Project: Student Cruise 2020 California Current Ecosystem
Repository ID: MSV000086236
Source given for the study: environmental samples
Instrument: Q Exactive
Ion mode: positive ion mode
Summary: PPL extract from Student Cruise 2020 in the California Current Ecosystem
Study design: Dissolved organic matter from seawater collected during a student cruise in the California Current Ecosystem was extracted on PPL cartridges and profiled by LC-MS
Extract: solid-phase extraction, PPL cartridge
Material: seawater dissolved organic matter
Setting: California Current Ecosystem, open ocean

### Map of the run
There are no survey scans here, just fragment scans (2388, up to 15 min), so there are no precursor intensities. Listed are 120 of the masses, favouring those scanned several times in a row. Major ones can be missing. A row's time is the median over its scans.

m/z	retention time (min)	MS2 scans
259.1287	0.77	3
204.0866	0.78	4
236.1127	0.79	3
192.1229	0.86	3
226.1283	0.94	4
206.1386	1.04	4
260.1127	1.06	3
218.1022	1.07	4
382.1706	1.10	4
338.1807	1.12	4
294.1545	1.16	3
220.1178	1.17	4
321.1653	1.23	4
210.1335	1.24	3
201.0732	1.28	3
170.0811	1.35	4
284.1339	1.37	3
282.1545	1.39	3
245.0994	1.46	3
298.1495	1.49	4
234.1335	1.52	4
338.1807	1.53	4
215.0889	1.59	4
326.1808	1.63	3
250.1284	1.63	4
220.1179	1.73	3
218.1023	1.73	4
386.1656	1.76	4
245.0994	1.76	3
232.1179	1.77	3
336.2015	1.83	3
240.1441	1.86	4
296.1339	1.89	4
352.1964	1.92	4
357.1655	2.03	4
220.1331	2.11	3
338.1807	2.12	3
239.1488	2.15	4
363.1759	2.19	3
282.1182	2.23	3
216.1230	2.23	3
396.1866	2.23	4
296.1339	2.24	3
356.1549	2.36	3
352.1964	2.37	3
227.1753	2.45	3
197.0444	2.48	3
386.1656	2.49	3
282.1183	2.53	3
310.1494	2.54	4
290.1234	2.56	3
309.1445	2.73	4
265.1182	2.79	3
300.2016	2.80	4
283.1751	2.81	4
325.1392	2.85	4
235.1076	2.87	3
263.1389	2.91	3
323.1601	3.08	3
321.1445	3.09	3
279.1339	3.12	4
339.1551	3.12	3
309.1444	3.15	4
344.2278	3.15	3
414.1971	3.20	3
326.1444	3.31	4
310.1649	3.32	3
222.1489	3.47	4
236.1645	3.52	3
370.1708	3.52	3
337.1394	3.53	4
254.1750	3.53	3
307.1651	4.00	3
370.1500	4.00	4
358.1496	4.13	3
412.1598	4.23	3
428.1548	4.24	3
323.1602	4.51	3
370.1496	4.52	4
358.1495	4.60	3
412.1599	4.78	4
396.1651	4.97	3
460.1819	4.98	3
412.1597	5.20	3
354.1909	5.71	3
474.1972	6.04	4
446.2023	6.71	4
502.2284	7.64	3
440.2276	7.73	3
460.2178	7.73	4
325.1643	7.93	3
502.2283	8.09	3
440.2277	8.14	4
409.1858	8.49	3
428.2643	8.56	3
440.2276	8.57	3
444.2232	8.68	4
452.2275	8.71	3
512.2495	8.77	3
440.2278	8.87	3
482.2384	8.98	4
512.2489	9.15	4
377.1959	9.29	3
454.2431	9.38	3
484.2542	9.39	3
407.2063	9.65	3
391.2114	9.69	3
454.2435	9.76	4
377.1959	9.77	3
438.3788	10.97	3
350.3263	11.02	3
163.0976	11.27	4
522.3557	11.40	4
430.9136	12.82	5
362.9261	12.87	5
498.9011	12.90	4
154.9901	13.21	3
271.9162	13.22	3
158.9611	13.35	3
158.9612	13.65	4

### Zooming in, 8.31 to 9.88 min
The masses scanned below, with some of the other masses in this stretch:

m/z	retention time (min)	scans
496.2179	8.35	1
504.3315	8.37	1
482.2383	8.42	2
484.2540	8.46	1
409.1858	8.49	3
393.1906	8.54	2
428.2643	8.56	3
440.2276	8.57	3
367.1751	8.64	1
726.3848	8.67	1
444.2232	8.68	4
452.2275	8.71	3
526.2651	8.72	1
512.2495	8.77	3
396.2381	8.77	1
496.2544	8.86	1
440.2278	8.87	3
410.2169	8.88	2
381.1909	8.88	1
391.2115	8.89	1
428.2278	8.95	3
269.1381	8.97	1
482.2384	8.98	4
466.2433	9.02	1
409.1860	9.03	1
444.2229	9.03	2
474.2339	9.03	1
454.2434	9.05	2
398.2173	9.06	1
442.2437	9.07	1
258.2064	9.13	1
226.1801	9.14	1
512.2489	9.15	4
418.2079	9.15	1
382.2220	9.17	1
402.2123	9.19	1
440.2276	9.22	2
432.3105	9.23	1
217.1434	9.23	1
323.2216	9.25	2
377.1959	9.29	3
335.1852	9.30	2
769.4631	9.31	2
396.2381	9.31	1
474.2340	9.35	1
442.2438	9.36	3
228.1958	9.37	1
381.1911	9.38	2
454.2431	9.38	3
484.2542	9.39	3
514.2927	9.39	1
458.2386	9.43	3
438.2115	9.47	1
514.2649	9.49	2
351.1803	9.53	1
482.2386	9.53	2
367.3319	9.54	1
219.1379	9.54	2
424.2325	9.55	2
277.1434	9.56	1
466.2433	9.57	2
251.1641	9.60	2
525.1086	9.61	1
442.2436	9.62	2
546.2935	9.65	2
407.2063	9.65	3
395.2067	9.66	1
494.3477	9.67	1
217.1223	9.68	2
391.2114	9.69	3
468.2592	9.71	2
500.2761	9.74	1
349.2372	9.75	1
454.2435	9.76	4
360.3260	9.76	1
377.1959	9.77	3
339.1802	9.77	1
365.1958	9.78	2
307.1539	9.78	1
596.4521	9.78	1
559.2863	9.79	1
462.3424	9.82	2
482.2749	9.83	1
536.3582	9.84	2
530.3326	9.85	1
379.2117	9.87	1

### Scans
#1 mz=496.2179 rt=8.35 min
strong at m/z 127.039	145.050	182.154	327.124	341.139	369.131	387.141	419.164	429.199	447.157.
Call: The ion is C24H34NO10+. A better scan would help confirm this. (p = 0.96).
Annotated peaks: 429.199 = C20H31NO9+• | 182.154 = C11H20NO+ | 145.050 = C6H9O4+ | 127.039 = C6H7O3+

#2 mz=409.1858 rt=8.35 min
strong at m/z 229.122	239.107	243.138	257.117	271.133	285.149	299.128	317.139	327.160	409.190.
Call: C21H29O8+; most likely C21H28O8 as [M+H]+. No structure assigned. (p = 0.95).
Annotated peaks: 409.190 = precursor | 327.160 = C20H23O4+ | 317.139 = C18H21O5+ | 299.128 = C18H19O4+ | 285.149 = C18H21O3+ | 271.133 = C17H19O3+ | 257.117 = C16H17O3+ | 243.138 = C16H19O2+ | 229.122 = C15H17O2+

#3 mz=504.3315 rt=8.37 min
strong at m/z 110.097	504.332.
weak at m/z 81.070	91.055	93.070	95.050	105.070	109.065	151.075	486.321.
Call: The ion is C29H46NO6+. (p = 0.98).
Annotated peaks: 504.332 = precursor | 110.097 = C7H12N+ | 109.065 = C7H9O+ | 93.070 = C7H9+ | 91.055 = C7H7+ | 81.070 = C6H9+

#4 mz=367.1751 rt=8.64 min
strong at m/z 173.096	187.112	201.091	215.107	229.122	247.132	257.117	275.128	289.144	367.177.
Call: C19H27O7+; most likely C19H26O7 as [M+H]+. No structure assigned. (p = 0.92).
Annotated peaks: 367.177 = precursor | 289.144 = C17H21O4+ | 275.128 = C16H19O4+ | 229.122 = C15H17O2+ | 215.107 = C14H15O2+ | 201.091 = C13H13O2+ | 187.112 = C13H15O+ | 173.096 = C12H13O+

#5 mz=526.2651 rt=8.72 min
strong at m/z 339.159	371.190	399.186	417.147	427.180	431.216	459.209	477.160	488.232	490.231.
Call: The ion is C26H40NO10+. A better scan would help confirm this.

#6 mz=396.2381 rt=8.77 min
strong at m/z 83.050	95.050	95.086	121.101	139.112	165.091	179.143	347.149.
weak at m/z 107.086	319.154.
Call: The ion is C21H34NO6+. (p = 1.00).
Annotated peaks: 319.154 = C18H23O5+ | 179.143 = C12H19O+ | 165.091 = C10H13O2+ | 139.112 = C9H15O+ | 121.101 = C9H13+ | 107.086 = C8H11+ | 95.086 = C7H11+ | 95.050 = C6H7O+ | 83.050 = C5H7O+

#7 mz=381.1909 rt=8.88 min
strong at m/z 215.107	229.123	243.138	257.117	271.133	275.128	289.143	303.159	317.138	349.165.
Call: C20H29O7+; most likely C20H28O7 as [M+H]+. No structure assigned. (p = 0.94).
Annotated peaks: 349.165 = C19H25O6+ | 303.159 = C18H23O4+ | 289.143 = C17H21O4+ | 275.128 = C16H19O4+ | 271.133 = C17H19O3+ | 243.138 = C16H19O2+ | 229.123 = C15H17O2+ | 215.107 = C14H15O2+

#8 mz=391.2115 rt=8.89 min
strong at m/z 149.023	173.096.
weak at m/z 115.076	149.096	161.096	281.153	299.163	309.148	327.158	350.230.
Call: C22H31O6+; most likely C22H30O6 as [M+H]+. No structure assigned. (p = 0.95).
Annotated peaks: 309.148 = C20H21O3+ | 173.096 = C12H13O+ | 161.096 = C11H13O+ | 149.096 = C10H13O+ | 149.023 = C8H5O3+ | 115.076 = C6H11O2+

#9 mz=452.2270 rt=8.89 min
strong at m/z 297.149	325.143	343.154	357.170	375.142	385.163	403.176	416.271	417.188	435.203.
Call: C23H34NO8+; most likely C23H30O8 as [M+NH4]+. No structure assigned. (p = 0.96).
Annotated peaks: 435.203 = C23H31O8+ | 403.176 = C22H27O7+ | 357.170 = C21H25O5+ | 343.154 = C20H23O5+ | 325.143 = C20H21O4+

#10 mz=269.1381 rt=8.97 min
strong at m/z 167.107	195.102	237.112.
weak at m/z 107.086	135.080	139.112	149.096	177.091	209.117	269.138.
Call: C14H21O5+; most likely C14H20O5 as [M+H]+. No structure assigned. (p = 0.97).
Annotated peaks: 269.138 = precursor | 237.112 = C13H17O4+ | 209.117 = C12H17O3+ | 195.102 = C11H15O3+ | 177.091 = C11H13O2+ | 167.107 = C10H15O2+ | 149.096 = C10H13O+ | 139.112 = C9H15O+ | 135.080 = C9H11O+ | 107.086 = C8H11+

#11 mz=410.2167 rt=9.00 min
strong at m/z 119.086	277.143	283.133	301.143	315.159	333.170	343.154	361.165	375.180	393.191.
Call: C21H32NO7+; most likely C21H28O7 as [M+NH4]+. No structure assigned. (p = 0.99).
Annotated peaks: 393.191 = C21H29O7+ | 361.165 = C20H25O6+ | 343.154 = C20H23O5+ | 333.170 = C19H25O5+ | 315.159 = C19H23O4+ | 301.143 = C18H21O4+ | 283.133 = C18H19O3+ | 277.143 = C16H21O4+ | 119.086 = C9H11+

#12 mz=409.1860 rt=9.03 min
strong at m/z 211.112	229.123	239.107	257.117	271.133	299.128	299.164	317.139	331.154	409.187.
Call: C21H29O8+; most likely C21H28O8 as [M+H]+. No structure assigned. (p = 0.94).
Annotated peaks: 409.187 = precursor | 331.154 = C19H23O5+ | 317.139 = C18H21O5+ | 299.164 = C19H23O3+ | 299.128 = C18H19O4+ | 271.133 = C17H19O3+ | 257.117 = C16H17O3+ | 229.123 = C15H17O2+ | 211.112 = C15H15O+

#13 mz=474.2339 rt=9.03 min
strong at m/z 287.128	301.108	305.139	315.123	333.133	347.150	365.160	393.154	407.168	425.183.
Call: Best ion formula, uncertain: C22H36NO10+. (p = 0.69).
Annotated peaks: 425.183 = C21H29O9+ | 365.160 = C19H25O7+ | 347.150 = C19H23O6+

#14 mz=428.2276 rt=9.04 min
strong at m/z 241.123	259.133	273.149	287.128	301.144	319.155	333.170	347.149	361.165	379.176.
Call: C21H34NO8+; most likely C21H30O8 as [M+NH4]+. No structure assigned. (p = 0.99).
Annotated peaks: 379.176 = C20H27O7+ | 361.165 = C20H25O6+ | 347.149 = C19H23O6+ | 333.170 = C19H25O5+ | 319.155 = C18H23O5+ | 301.144 = C18H21O4+

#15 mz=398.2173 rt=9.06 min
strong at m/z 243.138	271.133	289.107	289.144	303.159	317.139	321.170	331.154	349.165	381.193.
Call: C20H32NO7+; most likely C20H28O7 as [M+NH4]+. No structure assigned. (p = 0.96).
Annotated peaks: 381.193 = C20H29O7+ | 349.165 = C19H25O6+ | 321.170 = C18H25O5+ | 317.139 = C18H21O5+ | 303.159 = C18H23O4+ | 289.144 = C17H21O4+ | 271.133 = C17H19O3+

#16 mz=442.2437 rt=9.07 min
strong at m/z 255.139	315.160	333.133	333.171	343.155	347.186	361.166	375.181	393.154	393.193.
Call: C22H36NO8+; most likely C22H32O8 as [M+NH4]+. No structure assigned. (p = 0.99).
Annotated peaks: 393.193 = C21H29O7+ | 375.181 = C21H27O6+ | 361.166 = C20H25O6+ | 347.186 = C20H27O5+ | 343.155 = C20H23O5+ | 333.171 = C19H25O5+ | 315.160 = C19H23O4+

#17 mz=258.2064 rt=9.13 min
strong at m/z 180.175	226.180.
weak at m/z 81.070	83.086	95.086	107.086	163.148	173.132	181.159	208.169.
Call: C14H28NO3+; most likely C14H27NO3 as [M+H]+. No structure assigned. (p = 0.99). Likely class: Fatty Acyls.
Annotated peaks: 226.180 = C13H24NO2+ | 208.169 = C13H22NO+ | 181.159 = C12H21O+ | 180.175 = C12H22N+ | 173.132 = C13H17+ | 163.148 = C12H19+ | 107.086 = C8H11+ | 95.086 = C7H11+ | 83.086 = C6H11+ | 81.070 = C6H9+
Chance of each structure for C14H27NO3 [M+H]+: COC(=O)CCCCCCCCCCCC(N)=O (in silico) (0.09) | 14-amino-14-oxotetradecanoic acid, NC(=O)CCCCCCCCCCCCC(=O)O (in silico) (0.03) | not listed (0.88)

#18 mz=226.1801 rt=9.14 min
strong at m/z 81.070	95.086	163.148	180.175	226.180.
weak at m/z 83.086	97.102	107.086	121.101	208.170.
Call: Level 3: related to the [M+H-H2O]+ ion of Brassylic acid, O=C(O)CCCCCCCCCCCC(=O)O, with +HN -O (-0.9840 Da). That gives C13H24NO2+. Reads as O replaced by NH (such as acid to amide). The formula is firmer than the structure.
Annotated peaks: 226.180 = precursor | 208.170 = C13H22NO+ | 180.175 = C12H22N+ | 163.148 = C12H19+ | 121.101 = C9H13+ | 107.086 = C8H11+ | 97.102 = C7H13+ | 95.086 = C7H11+ | 83.086 = C6H11+ | 81.070 = C6H9+

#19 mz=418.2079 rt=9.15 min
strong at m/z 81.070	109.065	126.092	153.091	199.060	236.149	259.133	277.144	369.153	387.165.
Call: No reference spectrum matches. No confident formula. Low-mass fragments fit 126.092 C7H12NO+, 109.065 C7H9O+, 81.070 C6H9+.

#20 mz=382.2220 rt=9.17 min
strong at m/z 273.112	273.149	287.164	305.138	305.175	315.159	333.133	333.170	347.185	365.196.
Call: C20H32NO6+; most likely C20H28O6 as [M+NH4]+. No structure assigned. (p = 0.93).
Annotated peaks: 365.196 = C20H29O6+ | 333.170 = C19H25O5+ | 315.159 = C19H23O4+ | 305.138 = C17H21O5+ | 287.164 = C18H23O3+ | 273.149 = C17H21O3+

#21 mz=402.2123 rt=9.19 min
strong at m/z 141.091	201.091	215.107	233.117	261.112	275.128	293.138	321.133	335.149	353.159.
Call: C19H32NO8+; most likely C19H28O8 as [M+NH4]+. No structure assigned. (p = 0.93).
Annotated peaks: 335.149 = C18H23O6+ | 321.133 = C17H21O6+ | 275.128 = C16H19O4+ | 215.107 = C14H15O2+ | 201.091 = C13H13O2+ | 141.091 = C8H13O2+

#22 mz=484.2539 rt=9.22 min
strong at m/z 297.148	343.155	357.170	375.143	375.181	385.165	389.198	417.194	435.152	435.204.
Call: Best ion formula, uncertain: C24H38NO9+. A better scan would help confirm this.

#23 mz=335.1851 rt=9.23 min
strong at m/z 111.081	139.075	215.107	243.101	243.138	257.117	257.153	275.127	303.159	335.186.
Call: The ion is C19H27O5+. (p = 1.00).
Annotated peaks: 335.186 = precursor | 257.153 = C17H21O2+ | 243.138 = C16H19O2+ | 215.107 = C14H15O2+ | 139.075 = C8H11O2+ | 111.081 = C7H11O+

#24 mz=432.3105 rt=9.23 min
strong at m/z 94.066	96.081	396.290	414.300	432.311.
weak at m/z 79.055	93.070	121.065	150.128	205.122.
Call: The ion is C26H42NO4+. (p = 1.00).
Annotated peaks: 432.311 = precursor | 414.300 = C26H40NO3+ | 396.290 = C26H38NO2+ | 205.122 = C13H17O2+ | 150.128 = C10H16N+ | 121.065 = C8H9O+ | 96.081 = C6H10N+ | 94.066 = C6H8N+ | 93.070 = C7H9+ | 79.055 = C6H7+

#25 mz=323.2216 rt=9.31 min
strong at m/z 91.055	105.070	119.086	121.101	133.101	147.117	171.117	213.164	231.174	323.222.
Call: The ion is C19H31O4+. (p = 1.00).
Annotated peaks: 323.222 = precursor | 231.174 = C16H23O+ | 213.164 = C16H21+ | 171.117 = C13H15+ | 147.117 = C11H15+ | 133.101 = C10H13+ | 121.101 = C9H13+ | 119.086 = C9H11+ | 105.070 = C8H9+ | 91.055 = C7H7+

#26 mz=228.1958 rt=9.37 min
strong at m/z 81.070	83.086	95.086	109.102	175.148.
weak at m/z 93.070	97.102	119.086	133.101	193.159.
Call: The ion is C13H26NO2+. (p = 1.00). Likely class: Fatty Acyls.
Annotated peaks: 193.159 = C13H21O+ | 175.148 = C13H19+ | 133.101 = C10H13+ | 119.086 = C9H11+ | 109.102 = C8H13+ | 97.102 = C7H13+ | 95.086 = C7H11+ | 93.070 = C7H9+ | 83.086 = C6H11+ | 81.070 = C6H9+

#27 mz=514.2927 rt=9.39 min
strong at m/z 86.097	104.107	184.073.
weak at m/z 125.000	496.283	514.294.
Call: Fragments are those of a lysophosphatidylcholine. Mass fits LPC 18:5, C26H44NO7P, as [M+H]+. The chain is known only by its carbons and double bonds.
Annotated peaks: 514.294 = precursor | 496.283 = C26H43NO6P+ | 184.073 = C5H15NO4P+ | 125.000 = C2H6O4P+ | 104.107 = C5H14NO+ | 86.097 = C5H12N+

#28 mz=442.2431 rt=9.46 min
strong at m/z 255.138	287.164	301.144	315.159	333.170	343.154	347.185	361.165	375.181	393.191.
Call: C22H36NO8+; most likely C22H32O8 as [M+NH4]+. No structure assigned. (p = 0.97).
Annotated peaks: 393.191 = C21H29O7+ | 375.181 = C21H27O6+ | 361.165 = C20H25O6+ | 343.154 = C20H23O5+ | 333.170 = C19H25O5+ | 315.159 = C19H23O4+

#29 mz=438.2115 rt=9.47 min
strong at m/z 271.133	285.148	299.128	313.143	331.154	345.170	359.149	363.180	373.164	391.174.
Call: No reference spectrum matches. No confident formula. Precursor loses C2H5NO2 to 363.180.

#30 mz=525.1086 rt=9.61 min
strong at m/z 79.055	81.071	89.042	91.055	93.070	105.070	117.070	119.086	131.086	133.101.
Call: Precursor ion composition C19H25O17+; no structure assigned.
Annotated peaks: 133.101 = C10H13+ | 131.086 = C10H11+ | 119.086 = C9H11+ | 117.070 = C9H9+ | 105.070 = C8H9+ | 93.070 = C7H9+ | 91.055 = C7H7+ | 81.071 = C6H9+ | 79.055 = C6H7+

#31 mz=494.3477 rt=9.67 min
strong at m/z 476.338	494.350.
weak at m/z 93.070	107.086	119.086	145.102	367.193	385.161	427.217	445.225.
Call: Best ion formula, uncertain: C28H48NO6+. (p = 0.88).
Annotated peaks: 494.350 = precursor | 476.338 = C28H46NO5+ | 145.102 = C11H13+ | 119.086 = C9H11+ | 107.086 = C8H11+ | 93.070 = C7H9+

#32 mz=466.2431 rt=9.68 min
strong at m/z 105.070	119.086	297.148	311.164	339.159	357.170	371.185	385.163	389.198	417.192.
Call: C24H36NO8+; most likely C24H32O8 as [M+NH4]+. No structure assigned. (p = 0.97).
Annotated peaks: 417.192 = C23H29O7+ | 389.198 = C22H29O6+ | 357.170 = C21H25O5+ | 119.086 = C9H11+ | 105.070 = C8H9+

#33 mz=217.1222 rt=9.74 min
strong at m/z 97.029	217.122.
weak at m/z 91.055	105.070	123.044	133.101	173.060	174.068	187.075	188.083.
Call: The ion is C14H17O2+. (p = 1.00).
Annotated peaks: 217.122 = precursor | 188.083 = C12H12O2+• | 187.075 = C12H11O2+ | 174.068 = C11H10O2+• | 173.060 = C11H9O2+ | 133.101 = C10H13+ | 123.044 = C7H7O2+ | 105.070 = C8H9+ | 97.029 = C5H5O2+ | 91.055 = C7H7+

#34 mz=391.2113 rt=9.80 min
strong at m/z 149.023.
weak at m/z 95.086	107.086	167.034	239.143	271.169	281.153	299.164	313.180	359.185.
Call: C22H31O6+; most likely C22H30O6 as [M+H]+. No structure assigned. (p = 0.86).
Annotated peaks: 359.185 = C21H27O5+ | 299.164 = C19H23O3+ | 271.169 = C18H23O2+ | 239.143 = C17H19O+ | 167.034 = C8H7O4+ | 149.023 = C8H5O3+ | 107.086 = C8H11+ | 95.086 = C7H11+

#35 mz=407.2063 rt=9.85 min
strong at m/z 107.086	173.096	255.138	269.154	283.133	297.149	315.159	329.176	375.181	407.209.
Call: C22H31O7+; most likely C22H30O7 as [M+H]+. No structure assigned. (p = 0.84).
Annotated peaks: 407.209 = precursor | 375.181 = C21H27O6+ | 329.176 = C20H25O4+ | 315.159 = C19H23O4+ | 297.149 = C19H21O3+ | 269.154 = C18H21O2+ | 255.138 = C17H19O2+ | 173.096 = C12H13O+ | 107.086 = C8H11+

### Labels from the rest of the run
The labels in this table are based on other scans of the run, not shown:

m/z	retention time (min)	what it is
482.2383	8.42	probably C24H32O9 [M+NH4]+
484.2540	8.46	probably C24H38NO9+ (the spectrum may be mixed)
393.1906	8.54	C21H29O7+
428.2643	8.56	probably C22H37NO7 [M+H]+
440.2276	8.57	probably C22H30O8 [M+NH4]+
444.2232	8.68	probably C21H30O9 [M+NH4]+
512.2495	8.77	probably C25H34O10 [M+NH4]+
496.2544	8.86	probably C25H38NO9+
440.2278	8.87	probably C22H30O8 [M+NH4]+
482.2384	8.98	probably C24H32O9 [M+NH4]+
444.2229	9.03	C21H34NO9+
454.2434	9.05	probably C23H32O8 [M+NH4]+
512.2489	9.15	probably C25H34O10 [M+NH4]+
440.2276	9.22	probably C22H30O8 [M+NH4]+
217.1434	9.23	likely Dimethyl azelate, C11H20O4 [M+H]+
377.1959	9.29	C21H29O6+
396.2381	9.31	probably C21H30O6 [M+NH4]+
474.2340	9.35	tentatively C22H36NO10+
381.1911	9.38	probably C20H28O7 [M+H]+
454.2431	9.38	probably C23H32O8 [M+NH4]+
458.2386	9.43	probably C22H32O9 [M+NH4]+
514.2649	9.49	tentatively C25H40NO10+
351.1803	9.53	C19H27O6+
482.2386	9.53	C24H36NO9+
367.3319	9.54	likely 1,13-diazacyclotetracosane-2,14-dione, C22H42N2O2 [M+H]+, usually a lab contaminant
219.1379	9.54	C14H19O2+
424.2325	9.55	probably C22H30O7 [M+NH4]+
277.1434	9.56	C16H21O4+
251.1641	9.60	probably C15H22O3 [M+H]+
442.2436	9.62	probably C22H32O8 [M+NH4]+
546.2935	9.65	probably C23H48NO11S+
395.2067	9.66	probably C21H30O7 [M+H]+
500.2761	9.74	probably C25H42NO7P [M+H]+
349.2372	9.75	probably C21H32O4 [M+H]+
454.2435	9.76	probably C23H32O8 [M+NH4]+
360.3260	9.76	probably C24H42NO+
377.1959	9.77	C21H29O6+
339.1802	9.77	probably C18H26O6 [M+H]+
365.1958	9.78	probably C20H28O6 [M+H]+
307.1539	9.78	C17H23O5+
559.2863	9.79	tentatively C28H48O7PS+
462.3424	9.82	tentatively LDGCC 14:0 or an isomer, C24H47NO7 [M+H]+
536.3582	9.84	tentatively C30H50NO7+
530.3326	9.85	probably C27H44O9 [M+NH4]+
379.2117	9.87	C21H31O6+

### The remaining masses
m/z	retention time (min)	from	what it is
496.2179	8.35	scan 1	probably C24H34NO10+
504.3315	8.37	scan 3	C29H46NO6+
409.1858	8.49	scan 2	probably C21H28O8 [M+H]+
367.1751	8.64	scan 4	probably C19H26O7 [M+H]+
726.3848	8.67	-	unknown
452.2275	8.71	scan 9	probably C23H30O8 [M+NH4]+
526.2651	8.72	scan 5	probably C26H40NO10+
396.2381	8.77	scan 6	C21H34NO6+
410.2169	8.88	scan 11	probably C21H28O7 [M+NH4]+
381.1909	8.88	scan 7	probably C20H28O7 [M+H]+
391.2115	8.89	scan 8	probably C22H30O6 [M+H]+
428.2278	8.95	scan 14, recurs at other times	probably C21H30O8 [M+NH4]+ (perhaps background, or a peak's tail)
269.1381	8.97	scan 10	probably C14H20O5 [M+H]+
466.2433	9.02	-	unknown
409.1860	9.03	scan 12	probably C21H28O8 [M+H]+
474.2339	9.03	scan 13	tentatively C22H36NO10+
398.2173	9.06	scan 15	probably C20H28O7 [M+NH4]+
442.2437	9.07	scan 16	probably C22H32O8 [M+NH4]+
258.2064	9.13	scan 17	probably C14H27NO3 [M+H]+
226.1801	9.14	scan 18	C13H24NO2+
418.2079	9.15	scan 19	unknown
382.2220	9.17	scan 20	probably C20H28O6 [M+NH4]+
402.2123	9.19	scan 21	probably C19H28O8 [M+NH4]+
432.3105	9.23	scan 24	C26H42NO4+
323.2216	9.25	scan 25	C19H31O4+
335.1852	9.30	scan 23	C19H27O5+
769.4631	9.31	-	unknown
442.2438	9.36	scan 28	probably C22H32O8 [M+NH4]+
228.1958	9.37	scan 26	C13H26NO2+
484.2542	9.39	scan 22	tentatively C24H38NO9+
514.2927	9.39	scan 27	LPC 18:5, C26H44NO7P [M+H]+
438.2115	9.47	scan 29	unknown
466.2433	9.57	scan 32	probably C24H32O8 [M+NH4]+
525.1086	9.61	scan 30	C19H25O17+
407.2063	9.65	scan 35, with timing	probably [M+H-H2O]+ of the molecule that gives 442.2436 (C22H32O8)
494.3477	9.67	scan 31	tentatively C28H48NO6+
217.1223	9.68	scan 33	C14H17O2+
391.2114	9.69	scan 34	probably C22H30O6 [M+H]+
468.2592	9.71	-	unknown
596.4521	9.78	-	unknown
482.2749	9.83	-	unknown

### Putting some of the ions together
- At 9.62 min, 2 masses probably come from one molecule, C22H32O8: 442.2436 [M+NH4]+ and 407.2063 [M+H-H2O]+.